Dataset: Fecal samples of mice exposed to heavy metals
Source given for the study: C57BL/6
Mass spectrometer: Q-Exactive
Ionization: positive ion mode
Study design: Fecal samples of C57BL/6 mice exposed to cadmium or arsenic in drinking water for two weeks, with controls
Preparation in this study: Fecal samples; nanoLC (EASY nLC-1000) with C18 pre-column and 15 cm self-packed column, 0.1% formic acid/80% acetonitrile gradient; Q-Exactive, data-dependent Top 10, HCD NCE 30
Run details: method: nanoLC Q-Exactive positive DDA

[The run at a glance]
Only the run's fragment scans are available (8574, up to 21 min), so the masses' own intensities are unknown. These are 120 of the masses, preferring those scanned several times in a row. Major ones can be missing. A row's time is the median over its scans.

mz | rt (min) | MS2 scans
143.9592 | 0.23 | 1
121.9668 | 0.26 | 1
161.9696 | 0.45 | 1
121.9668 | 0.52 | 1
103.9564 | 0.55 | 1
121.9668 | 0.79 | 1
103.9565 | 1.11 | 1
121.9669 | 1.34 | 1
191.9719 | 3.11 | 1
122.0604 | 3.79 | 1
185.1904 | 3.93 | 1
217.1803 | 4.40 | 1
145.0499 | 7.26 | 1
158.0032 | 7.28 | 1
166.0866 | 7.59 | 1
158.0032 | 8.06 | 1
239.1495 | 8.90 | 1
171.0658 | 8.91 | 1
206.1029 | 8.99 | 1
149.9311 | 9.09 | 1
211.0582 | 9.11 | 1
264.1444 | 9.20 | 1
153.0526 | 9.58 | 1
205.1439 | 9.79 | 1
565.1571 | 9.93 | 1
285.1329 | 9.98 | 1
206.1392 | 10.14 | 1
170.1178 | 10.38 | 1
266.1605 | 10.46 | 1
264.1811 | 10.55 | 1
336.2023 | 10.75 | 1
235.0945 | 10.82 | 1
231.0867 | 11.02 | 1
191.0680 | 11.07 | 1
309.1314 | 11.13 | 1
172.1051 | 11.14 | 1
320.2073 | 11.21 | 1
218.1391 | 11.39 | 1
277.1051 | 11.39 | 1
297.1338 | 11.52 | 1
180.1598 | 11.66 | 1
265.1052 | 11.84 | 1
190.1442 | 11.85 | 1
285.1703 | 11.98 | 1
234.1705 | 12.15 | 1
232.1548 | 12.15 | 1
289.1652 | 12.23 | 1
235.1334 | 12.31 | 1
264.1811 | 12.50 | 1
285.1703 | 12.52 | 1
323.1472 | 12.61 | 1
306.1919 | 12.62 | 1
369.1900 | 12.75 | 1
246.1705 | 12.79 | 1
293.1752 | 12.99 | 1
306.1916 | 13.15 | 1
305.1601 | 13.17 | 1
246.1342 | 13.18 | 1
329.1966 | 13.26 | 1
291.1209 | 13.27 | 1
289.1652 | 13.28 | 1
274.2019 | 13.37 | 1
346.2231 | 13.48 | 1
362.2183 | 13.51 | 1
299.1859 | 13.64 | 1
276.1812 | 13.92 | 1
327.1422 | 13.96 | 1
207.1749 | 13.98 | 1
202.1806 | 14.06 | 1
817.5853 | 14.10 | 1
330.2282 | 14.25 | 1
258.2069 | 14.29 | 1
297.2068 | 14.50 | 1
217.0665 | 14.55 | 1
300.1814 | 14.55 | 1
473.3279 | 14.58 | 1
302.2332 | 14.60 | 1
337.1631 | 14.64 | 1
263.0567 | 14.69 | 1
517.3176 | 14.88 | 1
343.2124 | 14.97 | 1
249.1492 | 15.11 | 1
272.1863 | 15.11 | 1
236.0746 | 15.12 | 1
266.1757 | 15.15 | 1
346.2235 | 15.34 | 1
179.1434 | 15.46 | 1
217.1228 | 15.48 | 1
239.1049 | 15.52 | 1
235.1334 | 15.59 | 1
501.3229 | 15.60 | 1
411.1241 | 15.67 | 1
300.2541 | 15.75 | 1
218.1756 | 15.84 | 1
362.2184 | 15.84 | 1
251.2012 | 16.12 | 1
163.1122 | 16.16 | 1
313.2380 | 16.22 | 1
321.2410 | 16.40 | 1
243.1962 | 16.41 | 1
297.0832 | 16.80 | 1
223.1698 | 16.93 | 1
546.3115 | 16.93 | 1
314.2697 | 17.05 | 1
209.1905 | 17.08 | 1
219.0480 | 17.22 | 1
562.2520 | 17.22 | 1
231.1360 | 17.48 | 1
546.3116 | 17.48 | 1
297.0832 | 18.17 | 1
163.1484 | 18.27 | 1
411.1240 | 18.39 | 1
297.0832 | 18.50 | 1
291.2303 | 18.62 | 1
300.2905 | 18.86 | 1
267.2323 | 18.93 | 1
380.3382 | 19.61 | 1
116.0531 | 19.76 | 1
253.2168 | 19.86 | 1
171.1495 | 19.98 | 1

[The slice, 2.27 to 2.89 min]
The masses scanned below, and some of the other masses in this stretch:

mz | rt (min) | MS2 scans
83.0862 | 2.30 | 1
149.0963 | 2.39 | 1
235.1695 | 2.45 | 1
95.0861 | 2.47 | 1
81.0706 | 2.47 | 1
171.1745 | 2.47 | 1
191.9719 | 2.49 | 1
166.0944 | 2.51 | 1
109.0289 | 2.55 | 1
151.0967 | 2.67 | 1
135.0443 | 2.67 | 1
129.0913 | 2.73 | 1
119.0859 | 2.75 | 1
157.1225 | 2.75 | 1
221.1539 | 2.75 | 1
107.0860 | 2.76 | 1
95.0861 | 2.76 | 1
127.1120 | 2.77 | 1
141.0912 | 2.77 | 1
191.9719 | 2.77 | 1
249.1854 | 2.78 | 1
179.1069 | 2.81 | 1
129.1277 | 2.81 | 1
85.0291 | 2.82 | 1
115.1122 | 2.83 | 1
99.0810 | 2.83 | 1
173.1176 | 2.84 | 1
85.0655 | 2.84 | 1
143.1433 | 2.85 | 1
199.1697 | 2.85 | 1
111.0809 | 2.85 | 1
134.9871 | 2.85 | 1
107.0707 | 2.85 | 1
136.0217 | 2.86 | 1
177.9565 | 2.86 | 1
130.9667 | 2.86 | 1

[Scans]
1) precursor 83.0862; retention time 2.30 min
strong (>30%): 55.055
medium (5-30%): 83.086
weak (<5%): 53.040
Ion formula probably C6H11+. Estimated probability 0.86.
Annotated peaks:
- 53.040 = C4H5+ (C2H6 lost)
- 55.055 = C4H7+ (C2H4 lost)
- 83.086 = C6H11+ precursor

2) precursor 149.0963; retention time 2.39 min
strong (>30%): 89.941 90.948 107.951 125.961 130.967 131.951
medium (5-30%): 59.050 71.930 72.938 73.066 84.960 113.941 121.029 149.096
Ion formula probably C10H13O+. This ion alone may not settle the call. Much of the strong signal is not assigned to this ion.

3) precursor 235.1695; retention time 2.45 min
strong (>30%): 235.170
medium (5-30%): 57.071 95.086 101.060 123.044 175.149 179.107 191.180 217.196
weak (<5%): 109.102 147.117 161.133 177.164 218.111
Ion C15H23O2+, likely [M+H]+ of C15H22O2; structure open. Estimated probability 0.95.
Annotated peaks:
- 57.071 = C4H9+
- 95.086 = C7H11+
- 101.060 = C5H9O2+
- 109.102 = C8H13+
- 123.044 = C7H7O2+
- 147.117 = C11H15+ (C4H8O2 lost)
- 161.133 = C12H17+ (C3H6O2 lost)
- 175.149 = C13H19+ (C2H4O2 lost)
- 177.164 = C13H21+ (C2H2O2 lost)
- 179.107 = C11H15O2+ (C4H8 lost)
- 191.180 = C14H23+ (CO2 lost)
- 235.170 = C15H23O2+ precursor

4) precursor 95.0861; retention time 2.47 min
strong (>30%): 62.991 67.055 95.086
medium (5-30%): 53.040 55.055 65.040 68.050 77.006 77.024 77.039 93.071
Ion formula probably C7H11+. This spectrum alone may not be enough to confirm it. Estimated probability 0.53.
Annotated peaks:
- 53.040 = C4H5+ (C3H6 lost)
- 55.055 = C4H7+ (C3H4 lost)
- 65.040 = C5H5+ (C2H6 lost)
- 67.055 = C5H7+ (C2H4 lost)
- 95.086 = C7H11+ precursor

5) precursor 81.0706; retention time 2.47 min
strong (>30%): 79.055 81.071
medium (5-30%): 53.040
Composition C6H9+; not identified further.

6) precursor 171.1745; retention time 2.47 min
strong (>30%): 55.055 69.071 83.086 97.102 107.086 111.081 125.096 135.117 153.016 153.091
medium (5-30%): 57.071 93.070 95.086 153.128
Ion C11H23O+, likely [M+H]+ of C11H22O; structure open.

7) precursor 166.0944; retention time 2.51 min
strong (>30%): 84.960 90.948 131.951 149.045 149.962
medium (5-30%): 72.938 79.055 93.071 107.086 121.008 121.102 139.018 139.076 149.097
Unknown.

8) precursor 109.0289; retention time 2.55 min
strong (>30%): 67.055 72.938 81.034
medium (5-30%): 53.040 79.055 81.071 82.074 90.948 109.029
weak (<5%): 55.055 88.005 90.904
Composition C6H5O2+; not identified further.

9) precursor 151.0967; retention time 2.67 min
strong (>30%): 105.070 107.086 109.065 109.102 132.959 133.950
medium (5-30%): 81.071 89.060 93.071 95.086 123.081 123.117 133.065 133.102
Ion formula probably C6H15O4+. Much of the strong signal is not assigned to this ion.

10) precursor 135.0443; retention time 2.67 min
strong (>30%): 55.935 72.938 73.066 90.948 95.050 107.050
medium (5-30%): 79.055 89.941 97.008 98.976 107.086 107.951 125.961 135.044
Composition C8H7O2+; not identified further. Much of the strong signal is not assigned to this ion.

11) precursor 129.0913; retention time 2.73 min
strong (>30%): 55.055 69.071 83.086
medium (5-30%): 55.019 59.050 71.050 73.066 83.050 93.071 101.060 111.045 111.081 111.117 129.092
Ion C7H13O2+, likely [M+H]+ of C7H12O2; structure open. Estimated probability 0.90.
Annotated peaks:
- 55.019 = C3H3O+ (C4H10O lost)
- 55.055 = C4H7+ (C3H6O2 lost)
- 59.050 = C3H7O+ (C4H6O lost)
- 69.071 = C5H9+ (C2H4O2 lost)
- 71.050 = C4H7O+ (C3H6O lost)
- 73.066 = C4H9O+ (C3H4O lost)
- 83.050 = C5H7O+ (C2H6O lost)
- 83.086 = C6H11+ (CH2O2 lost)
- 93.071 = C7H9+ (2 H2O lost)
- 101.060 = C5H9O2+ (C2H4 lost)
- 111.081 = C7H11O+ (H2O lost)
- 129.092 = C7H13O2+ precursor

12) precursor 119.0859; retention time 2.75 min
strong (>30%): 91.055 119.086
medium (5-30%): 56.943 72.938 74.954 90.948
Composition C9H11+; not identified further. May be an in-source fragment. Estimated probability 0.95.
Annotated peaks:
- 91.055 = C7H7+ (C2H4 lost)
- 119.086 = C9H11+ precursor

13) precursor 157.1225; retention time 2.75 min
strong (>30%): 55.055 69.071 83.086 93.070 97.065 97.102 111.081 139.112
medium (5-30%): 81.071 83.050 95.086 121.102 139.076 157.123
Ion C9H17O2+, likely [M+H]+ of C9H16O2; structure open. Estimated probability 0.96. Class: Lactones.
Annotated peaks:
- 55.055 = C4H7+
- 69.071 = C5H9+ (C4H8O2 lost)
- 81.071 = C6H9+ (C3H8O2 lost)
- 83.050 = C5H7O+ (C4H10O lost)
- 83.086 = C6H11+ (C3H6O2 lost)
- 93.070 = C7H9+
- 95.086 = C7H11+ (C2H6O2 lost)
- 97.065 = C6H9O+ (C3H8O lost)
- 97.102 = C7H13+ (C2H4O2 lost)
- 111.081 = C7H11O+ (C2H6O lost)
- 121.102 = C9H13+ (2 H2O lost)
- 139.112 = C9H15O+ (H2O lost)
- 157.123 = C9H17O2+ precursor
Chance of each structure for C9H16O2 [M+H]+:
- Hept-trans-2-en-1-yl acetate, CCCCC=CCOC(C)=O 5%
- hex-2-en-1-yl propanoate, CCCC=CCOC(=O)CC 5%
- Delta-nonalactone, CCCCC1CCCC(=O)O1 4%
- Allyl hexanoate, C=CCOC(=O)CCCCC 3%
- something else 83%

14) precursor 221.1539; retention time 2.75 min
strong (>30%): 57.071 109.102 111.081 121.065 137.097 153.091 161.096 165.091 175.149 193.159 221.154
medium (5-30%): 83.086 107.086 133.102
Composition C14H21O2+; not identified further. Estimated probability 1.00.
Annotated peaks:
- 57.071 = C4H9+
- 83.086 = C6H11+
- 107.086 = C8H11+
- 109.102 = C8H13+
- 111.081 = C7H11O+
- 121.065 = C8H9O+
- 133.102 = C10H13+ (C4H8O2 lost)
- 137.097 = C9H13O+ (C5H8O lost)
- 153.091 = C9H13O2+ (C5H8 lost)
- 161.096 = C11H13O+ (C3H8O lost)
- 165.091 = C10H13O2+ (C4H8 lost)
- 175.149 = C13H19+ (CH2O2 lost)
- 193.159 = C13H21O+ (CO lost)
- 221.154 = C14H21O2+ precursor

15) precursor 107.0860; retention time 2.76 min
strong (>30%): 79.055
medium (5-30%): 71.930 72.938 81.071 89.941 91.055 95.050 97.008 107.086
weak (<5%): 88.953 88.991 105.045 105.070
Composition C8H11+; not identified further. May be an in-source fragment. Estimated probability 0.98.
Annotated peaks:
- 79.055 = C6H7+ (C2H4 lost)
- 81.071 = C6H9+ (C2H2 lost)
- 91.055 = C7H7+ (CH4 lost)
- 107.086 = C8H11+ precursor

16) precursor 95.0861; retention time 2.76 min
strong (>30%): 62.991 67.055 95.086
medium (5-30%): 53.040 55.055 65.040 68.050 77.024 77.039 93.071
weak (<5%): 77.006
Composition C7H11+; not identified further. Estimated probability 1.00.
Annotated peaks:
- 53.040 = C4H5+ (C3H6 lost)
- 55.055 = C4H7+ (C3H4 lost)
- 65.040 = C5H5+ (C2H6 lost)
- 67.055 = C5H7+ (C2H4 lost)
- 95.086 = C7H11+ precursor

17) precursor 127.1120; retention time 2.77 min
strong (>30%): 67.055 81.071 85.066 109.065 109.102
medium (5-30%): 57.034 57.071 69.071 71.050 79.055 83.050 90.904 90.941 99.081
Ion C8H15O+, likely [M+H]+ of C8H14O; structure open. Estimated probability 0.88.
Annotated peaks:
- 57.034 = C3H5O+ (C5H10 lost)
- 57.071 = C4H9+ (C4H6O lost)
- 67.055 = C5H7+ (C3H8O lost)
- 69.071 = C5H9+ (C3H6O lost)
- 71.050 = C4H7O+ (C4H8 lost)
- 79.055 = C6H7+
- 81.071 = C6H9+ (C2H6O lost)
- 83.050 = C5H7O+ (C3H8 lost)
- 85.066 = C5H9O+ (C3H6 lost)
- 99.081 = C6H11O+ (C2H4 lost)
- 109.102 = C8H13+ (H2O lost)

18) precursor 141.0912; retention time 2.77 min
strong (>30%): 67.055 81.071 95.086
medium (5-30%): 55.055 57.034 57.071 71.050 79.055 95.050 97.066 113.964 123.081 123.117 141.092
Ion C8H13O2+, likely [M+H]+ of C8H12O2; structure open. Estimated probability 0.82.
Annotated peaks:
- 55.055 = C4H7+ (C4H6O2 lost)
- 57.034 = C3H5O+ (C5H8O lost)
- 57.071 = C4H9+ (C4H4O2 lost)
- 67.055 = C5H7+ (C3H6O2 lost)
- 71.050 = C4H7O+ (C4H6O lost)
- 79.055 = C6H7+ (C2H6O2 lost)
- 81.071 = C6H9+ (C2H4O2 lost)
- 95.050 = C6H7O+ (C2H6O lost)
- 95.086 = C7H11+ (CH2O2 lost)
- 97.066 = C6H9O+ (C2H4O lost)
- 123.081 = C8H11O+ (H2O lost)
- 141.092 = C8H13O2+ precursor

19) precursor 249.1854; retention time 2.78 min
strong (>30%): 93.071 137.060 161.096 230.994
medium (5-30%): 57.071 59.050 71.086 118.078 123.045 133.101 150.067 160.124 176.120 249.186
Ion C16H25O2+, likely [M+H]+ of C16H24O2; structure open. Estimated probability 0.95.
Annotated peaks:
- 57.071 = C4H9+
- 59.050 = C3H7O+
- 71.086 = C5H11+
- 93.071 = C7H9+
- 118.078 = C9H10+•
- 123.045 = C7H7O2+
- 133.101 = C10H13+
- 137.060 = C8H9O2+
- 161.096 = C11H13O+ (C5H12O lost)
- 176.120 = C12H16O+•
- 249.186 = C16H25O2+ precursor

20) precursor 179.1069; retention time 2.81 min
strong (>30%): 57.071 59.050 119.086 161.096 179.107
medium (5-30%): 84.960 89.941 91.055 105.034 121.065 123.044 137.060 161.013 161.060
Composition C11H15O2+; not identified further. Estimated probability 1.00.
Annotated peaks:
- 57.071 = C4H9+
- 59.050 = C3H7O+
- 91.055 = C7H7+ (C4H8O2 lost)
- 105.034 = C7H5O+ (C4H10O lost)
- 119.086 = C9H11+ (C2H4O2 lost)
- 121.065 = C8H9O+ (C3H6O lost)
- 123.044 = C7H7O2+ (C4H8 lost)
- 137.060 = C8H9O2+ (C3H6 lost)
- 161.096 = C11H13O+ (H2O lost)
- 179.107 = C11H15O2+ precursor

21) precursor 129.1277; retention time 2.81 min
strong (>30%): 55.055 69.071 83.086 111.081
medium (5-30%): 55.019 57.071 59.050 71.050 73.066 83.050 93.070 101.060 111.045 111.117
Ion C8H17O+, likely [M+H]+ of C8H16O; structure open. Estimated probability 0.96.
Annotated peaks:
- 55.055 = C4H7+ (C4H10O lost)
- 57.071 = C4H9+ (C4H8O lost)
- 59.050 = C3H7O+ (C5H10 lost)
- 69.071 = C5H9+ (C3H8O lost)
- 71.050 = C4H7O+ (C4H10 lost)
- 73.066 = C4H9O+ (C4H8 lost)
- 83.086 = C6H11+ (C2H6O lost)
- 111.117 = C8H15+ (H2O lost)
Chance of each structure for C8H16O [M+H]+:
- 1-Octen-3-ol, C=CC(O)CCCCC 11%
- 3,4-dimethylhexanal, CCC(C)C(C)CC=O 3%
- something else 86%

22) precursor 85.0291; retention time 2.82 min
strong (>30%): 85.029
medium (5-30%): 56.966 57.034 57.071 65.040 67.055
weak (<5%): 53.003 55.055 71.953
Ion C4H5O2+, likely [M+H]+ of C4H4O2; structure open.

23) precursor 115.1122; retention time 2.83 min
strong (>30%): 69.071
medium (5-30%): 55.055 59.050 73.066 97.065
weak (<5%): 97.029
Ion C7H15O+, likely [M+H]+ of C7H14O; structure open. Estimated probability 0.94. Class: Organooxygen compounds.
Annotated peaks:
- 55.055 = C4H7+ (C3H8O lost)
- 59.050 = C3H7O+ (C4H8 lost)
- 69.071 = C5H9+ (C2H6O lost)
- 73.066 = C4H9O+ (C3H6 lost)

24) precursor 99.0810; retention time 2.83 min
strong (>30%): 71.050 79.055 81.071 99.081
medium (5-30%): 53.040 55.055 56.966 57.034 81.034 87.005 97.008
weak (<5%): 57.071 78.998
Composition C6H11O+; not identified further. Estimated probability 0.92.
Annotated peaks:
- 53.040 = C4H5+ (C2H6O lost)
- 55.055 = C4H7+ (C2H4O lost)
- 57.034 = C3H5O+ (C3H6 lost)
- 71.050 = C4H7O+ (C2H4 lost)
- 81.071 = C6H9+ (H2O lost)
- 99.081 = C6H11O+ precursor

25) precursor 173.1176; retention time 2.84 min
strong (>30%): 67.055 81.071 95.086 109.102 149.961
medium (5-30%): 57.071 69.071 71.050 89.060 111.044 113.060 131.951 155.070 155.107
Composition C9H17O3+; not identified further. Estimated probability 1.00.
Annotated peaks:
- 57.071 = C4H9+
- 67.055 = C5H7+
- 69.071 = C5H9+
- 71.050 = C4H7O+
- 81.071 = C6H9+ (C3H8O3 lost)
- 89.060 = C4H9O2+ (C5H8O lost)
- 95.086 = C7H11+ (C2H6O3 lost)
- 109.102 = C8H13+ (CH2O2 + H2O lost)
- 111.044 = C6H7O2+
- 113.060 = C6H9O2+ (C3H8O lost)
- 155.107 = C9H15O2+ (H2O lost)

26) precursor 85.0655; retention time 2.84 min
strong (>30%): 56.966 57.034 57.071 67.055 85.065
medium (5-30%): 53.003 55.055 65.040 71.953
Ion C5H9O+, likely [M+H]+ of C5H8O; structure open. Estimated probability 0.73.
Annotated peaks:
- 55.055 = C4H7+ (CH2O lost)
- 57.034 = C3H5O+ (C2H4 lost)
- 57.071 = C4H9+ (CO lost)
- 67.055 = C5H7+ (H2O lost)
- 85.065 = C5H9O+ precursor
Chance of each structure for C5H8O [M+H]+:
- Ethyl vinyl ketone, C=CC(=O)CC 19%
- 4-pentenal, C=CCCC=O 4%
- pent-3-en-2-one, CC=CC(C)=O 4%
- something else 73%

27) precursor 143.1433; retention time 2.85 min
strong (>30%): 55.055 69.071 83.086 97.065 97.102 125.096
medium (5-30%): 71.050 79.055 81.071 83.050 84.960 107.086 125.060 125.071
Ion C9H19O+, likely [M+H]+ of C9H18O; structure open. Estimated probability 0.99.
Annotated peaks:
- 55.055 = C4H7+ (C5H12O lost)
- 69.071 = C5H9+ (C4H10O lost)
- 71.050 = C4H7O+ (C5H12 lost)
- 81.071 = C6H9+
- 83.086 = C6H11+ (C3H8O lost)
- 97.102 = C7H13+ (C2H6O lost)

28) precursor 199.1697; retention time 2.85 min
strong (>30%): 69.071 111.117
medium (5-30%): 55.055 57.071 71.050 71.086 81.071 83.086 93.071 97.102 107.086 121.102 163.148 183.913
Composition C12H23O2+; not identified further. Estimated probability 1.00.
Annotated peaks:
- 55.055 = C4H7+
- 57.071 = C4H9+
- 69.071 = C5H9+
- 71.050 = C4H7O+
- 71.086 = C5H11+
- 81.071 = C6H9+
- 83.086 = C6H11+
- 93.071 = C7H9+
- 97.102 = C7H13+
- 107.086 = C8H11+
- 111.117 = C8H15+ (C4H8O2 lost)
- 121.102 = C9H13+
- 163.148 = C12H19+ (2 H2O lost)

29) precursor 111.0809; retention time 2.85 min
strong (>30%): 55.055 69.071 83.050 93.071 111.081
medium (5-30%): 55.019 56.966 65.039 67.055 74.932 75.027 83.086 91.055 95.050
Composition C7H11O+; not identified further. Estimated probability 1.00.
Annotated peaks:
- 55.019 = C3H3O+ (C4H8 lost)
- 55.055 = C4H7+ (C3H4O lost)
- 65.039 = C5H5+ (C2H6O lost)
- 67.055 = C5H7+ (C2H4O lost)
- 69.071 = C5H9+ (C2H2O lost)
- 83.050 = C5H7O+ (C2H4 lost)
- 83.086 = C6H11+ (CO lost)
- 93.071 = C7H9+ (H2O lost)
- 95.050 = C6H7O+ (CH4 lost)
- 111.081 = C7H11O+ precursor

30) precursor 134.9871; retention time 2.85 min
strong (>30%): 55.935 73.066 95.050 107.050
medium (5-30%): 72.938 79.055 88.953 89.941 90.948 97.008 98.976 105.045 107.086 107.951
Reads as inorganic or metal-containing ion. Estimated probability 0.80.

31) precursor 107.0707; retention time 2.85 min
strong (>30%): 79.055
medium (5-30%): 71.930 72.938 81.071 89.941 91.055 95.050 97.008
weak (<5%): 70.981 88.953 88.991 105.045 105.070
Ion formula probably C4H11O3+. This spectrum alone may not be enough to confirm it. Much of the strong signal is not assigned to this ion.

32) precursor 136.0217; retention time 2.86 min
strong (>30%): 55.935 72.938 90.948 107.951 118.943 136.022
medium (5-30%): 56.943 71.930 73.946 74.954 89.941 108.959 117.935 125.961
Reads as inorganic or metal-containing ion. Estimated probability 0.80.

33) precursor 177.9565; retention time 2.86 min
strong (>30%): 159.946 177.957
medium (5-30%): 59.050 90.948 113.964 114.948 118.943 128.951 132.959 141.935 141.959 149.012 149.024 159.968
Reads as inorganic or metal-containing ion. Estimated probability 0.80.

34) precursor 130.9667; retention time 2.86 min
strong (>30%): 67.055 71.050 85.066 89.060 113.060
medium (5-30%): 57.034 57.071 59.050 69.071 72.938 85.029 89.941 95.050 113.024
Unknown.

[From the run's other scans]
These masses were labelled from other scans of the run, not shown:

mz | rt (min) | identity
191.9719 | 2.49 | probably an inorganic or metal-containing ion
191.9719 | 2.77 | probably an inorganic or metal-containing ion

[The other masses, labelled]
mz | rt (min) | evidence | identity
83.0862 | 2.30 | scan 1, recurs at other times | tentatively C6H11+ (perhaps background, or a peak's tail)
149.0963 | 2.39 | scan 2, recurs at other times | tentatively C10H13O+ (the spectrum may be mixed) (perhaps background, or a peak's tail)
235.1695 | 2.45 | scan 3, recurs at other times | probably C15H22O2 [M+H]+ (perhaps background, or a peak's tail)
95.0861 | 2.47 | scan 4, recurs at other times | tentatively C7H11+ (perhaps background, or a peak's tail)
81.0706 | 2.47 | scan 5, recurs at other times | probably C6H9+ (perhaps background, or a peak's tail)
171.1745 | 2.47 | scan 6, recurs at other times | probably C11H22O [M+H]+ (perhaps background, or a peak's tail)
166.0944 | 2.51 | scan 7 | unlabelled
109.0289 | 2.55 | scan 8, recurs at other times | probably C6H5O2+ (perhaps background, or a peak's tail)
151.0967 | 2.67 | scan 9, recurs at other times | tentatively C6H15O4+ (the spectrum may be mixed) (perhaps background, or a peak's tail)
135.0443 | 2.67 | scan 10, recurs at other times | probably C8H7O2+ (the spectrum may be mixed) (perhaps background, or a peak's tail)
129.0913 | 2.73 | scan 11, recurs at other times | probably C7H12O2 [M+H]+ (perhaps background, or a peak's tail)
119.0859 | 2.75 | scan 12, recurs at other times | probably C9H11+ (perhaps background, or a peak's tail)
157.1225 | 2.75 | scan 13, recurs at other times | probably C9H16O2 [M+H]+ (perhaps background, or a peak's tail)
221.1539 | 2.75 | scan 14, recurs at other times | C14H21O2+ (perhaps background, or a peak's tail)
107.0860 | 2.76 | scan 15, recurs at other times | probably C8H11+ (perhaps background, or a peak's tail)
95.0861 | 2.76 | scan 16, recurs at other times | C7H11+ (perhaps background, or a peak's tail)
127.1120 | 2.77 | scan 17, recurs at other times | probably C8H14O [M+H]+ (perhaps background, or a peak's tail)
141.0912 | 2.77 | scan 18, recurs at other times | probably C8H12O2 [M+H]+ (perhaps background, or a peak's tail)
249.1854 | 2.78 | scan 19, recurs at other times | probably C16H24O2 [M+H]+ (perhaps background, or a peak's tail)
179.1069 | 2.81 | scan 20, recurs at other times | C11H15O2+ (perhaps background, or a peak's tail)
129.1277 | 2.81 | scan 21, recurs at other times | probably C8H16O [M+H]+ (perhaps background, or a peak's tail)
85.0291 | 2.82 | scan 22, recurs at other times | probably C4H4O2 [M+H]+ (perhaps background, or a peak's tail)
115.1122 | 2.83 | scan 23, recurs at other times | probably C7H14O [M+H]+ (perhaps background, or a peak's tail)
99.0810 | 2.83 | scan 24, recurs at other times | C6H11O+ (perhaps background, or a peak's tail)
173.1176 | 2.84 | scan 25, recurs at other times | C9H17O3+ (perhaps background, or a peak's tail)
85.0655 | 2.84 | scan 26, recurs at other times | probably C5H8O [M+H]+ (perhaps background, or a peak's tail)
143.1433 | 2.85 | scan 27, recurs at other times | probably C9H18O [M+H]+ (perhaps background, or a peak's tail)
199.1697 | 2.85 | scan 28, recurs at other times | C12H23O2+ (perhaps background, or a peak's tail)
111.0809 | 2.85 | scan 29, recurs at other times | C7H11O+ (perhaps background, or a peak's tail)
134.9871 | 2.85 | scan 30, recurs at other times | probably an inorganic or metal-containing ion (perhaps background, or a peak's tail)
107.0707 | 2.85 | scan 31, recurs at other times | tentatively C4H11O3+ (the spectrum may be mixed) (perhaps background, or a peak's tail)
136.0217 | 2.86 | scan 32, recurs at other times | probably an inorganic or metal-containing ion (perhaps background, or a peak's tail)
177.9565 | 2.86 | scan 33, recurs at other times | probably an inorganic or metal-containing ion (perhaps background, or a peak's tail)
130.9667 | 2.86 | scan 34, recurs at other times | unlabelled (perhaps background, or a peak's tail)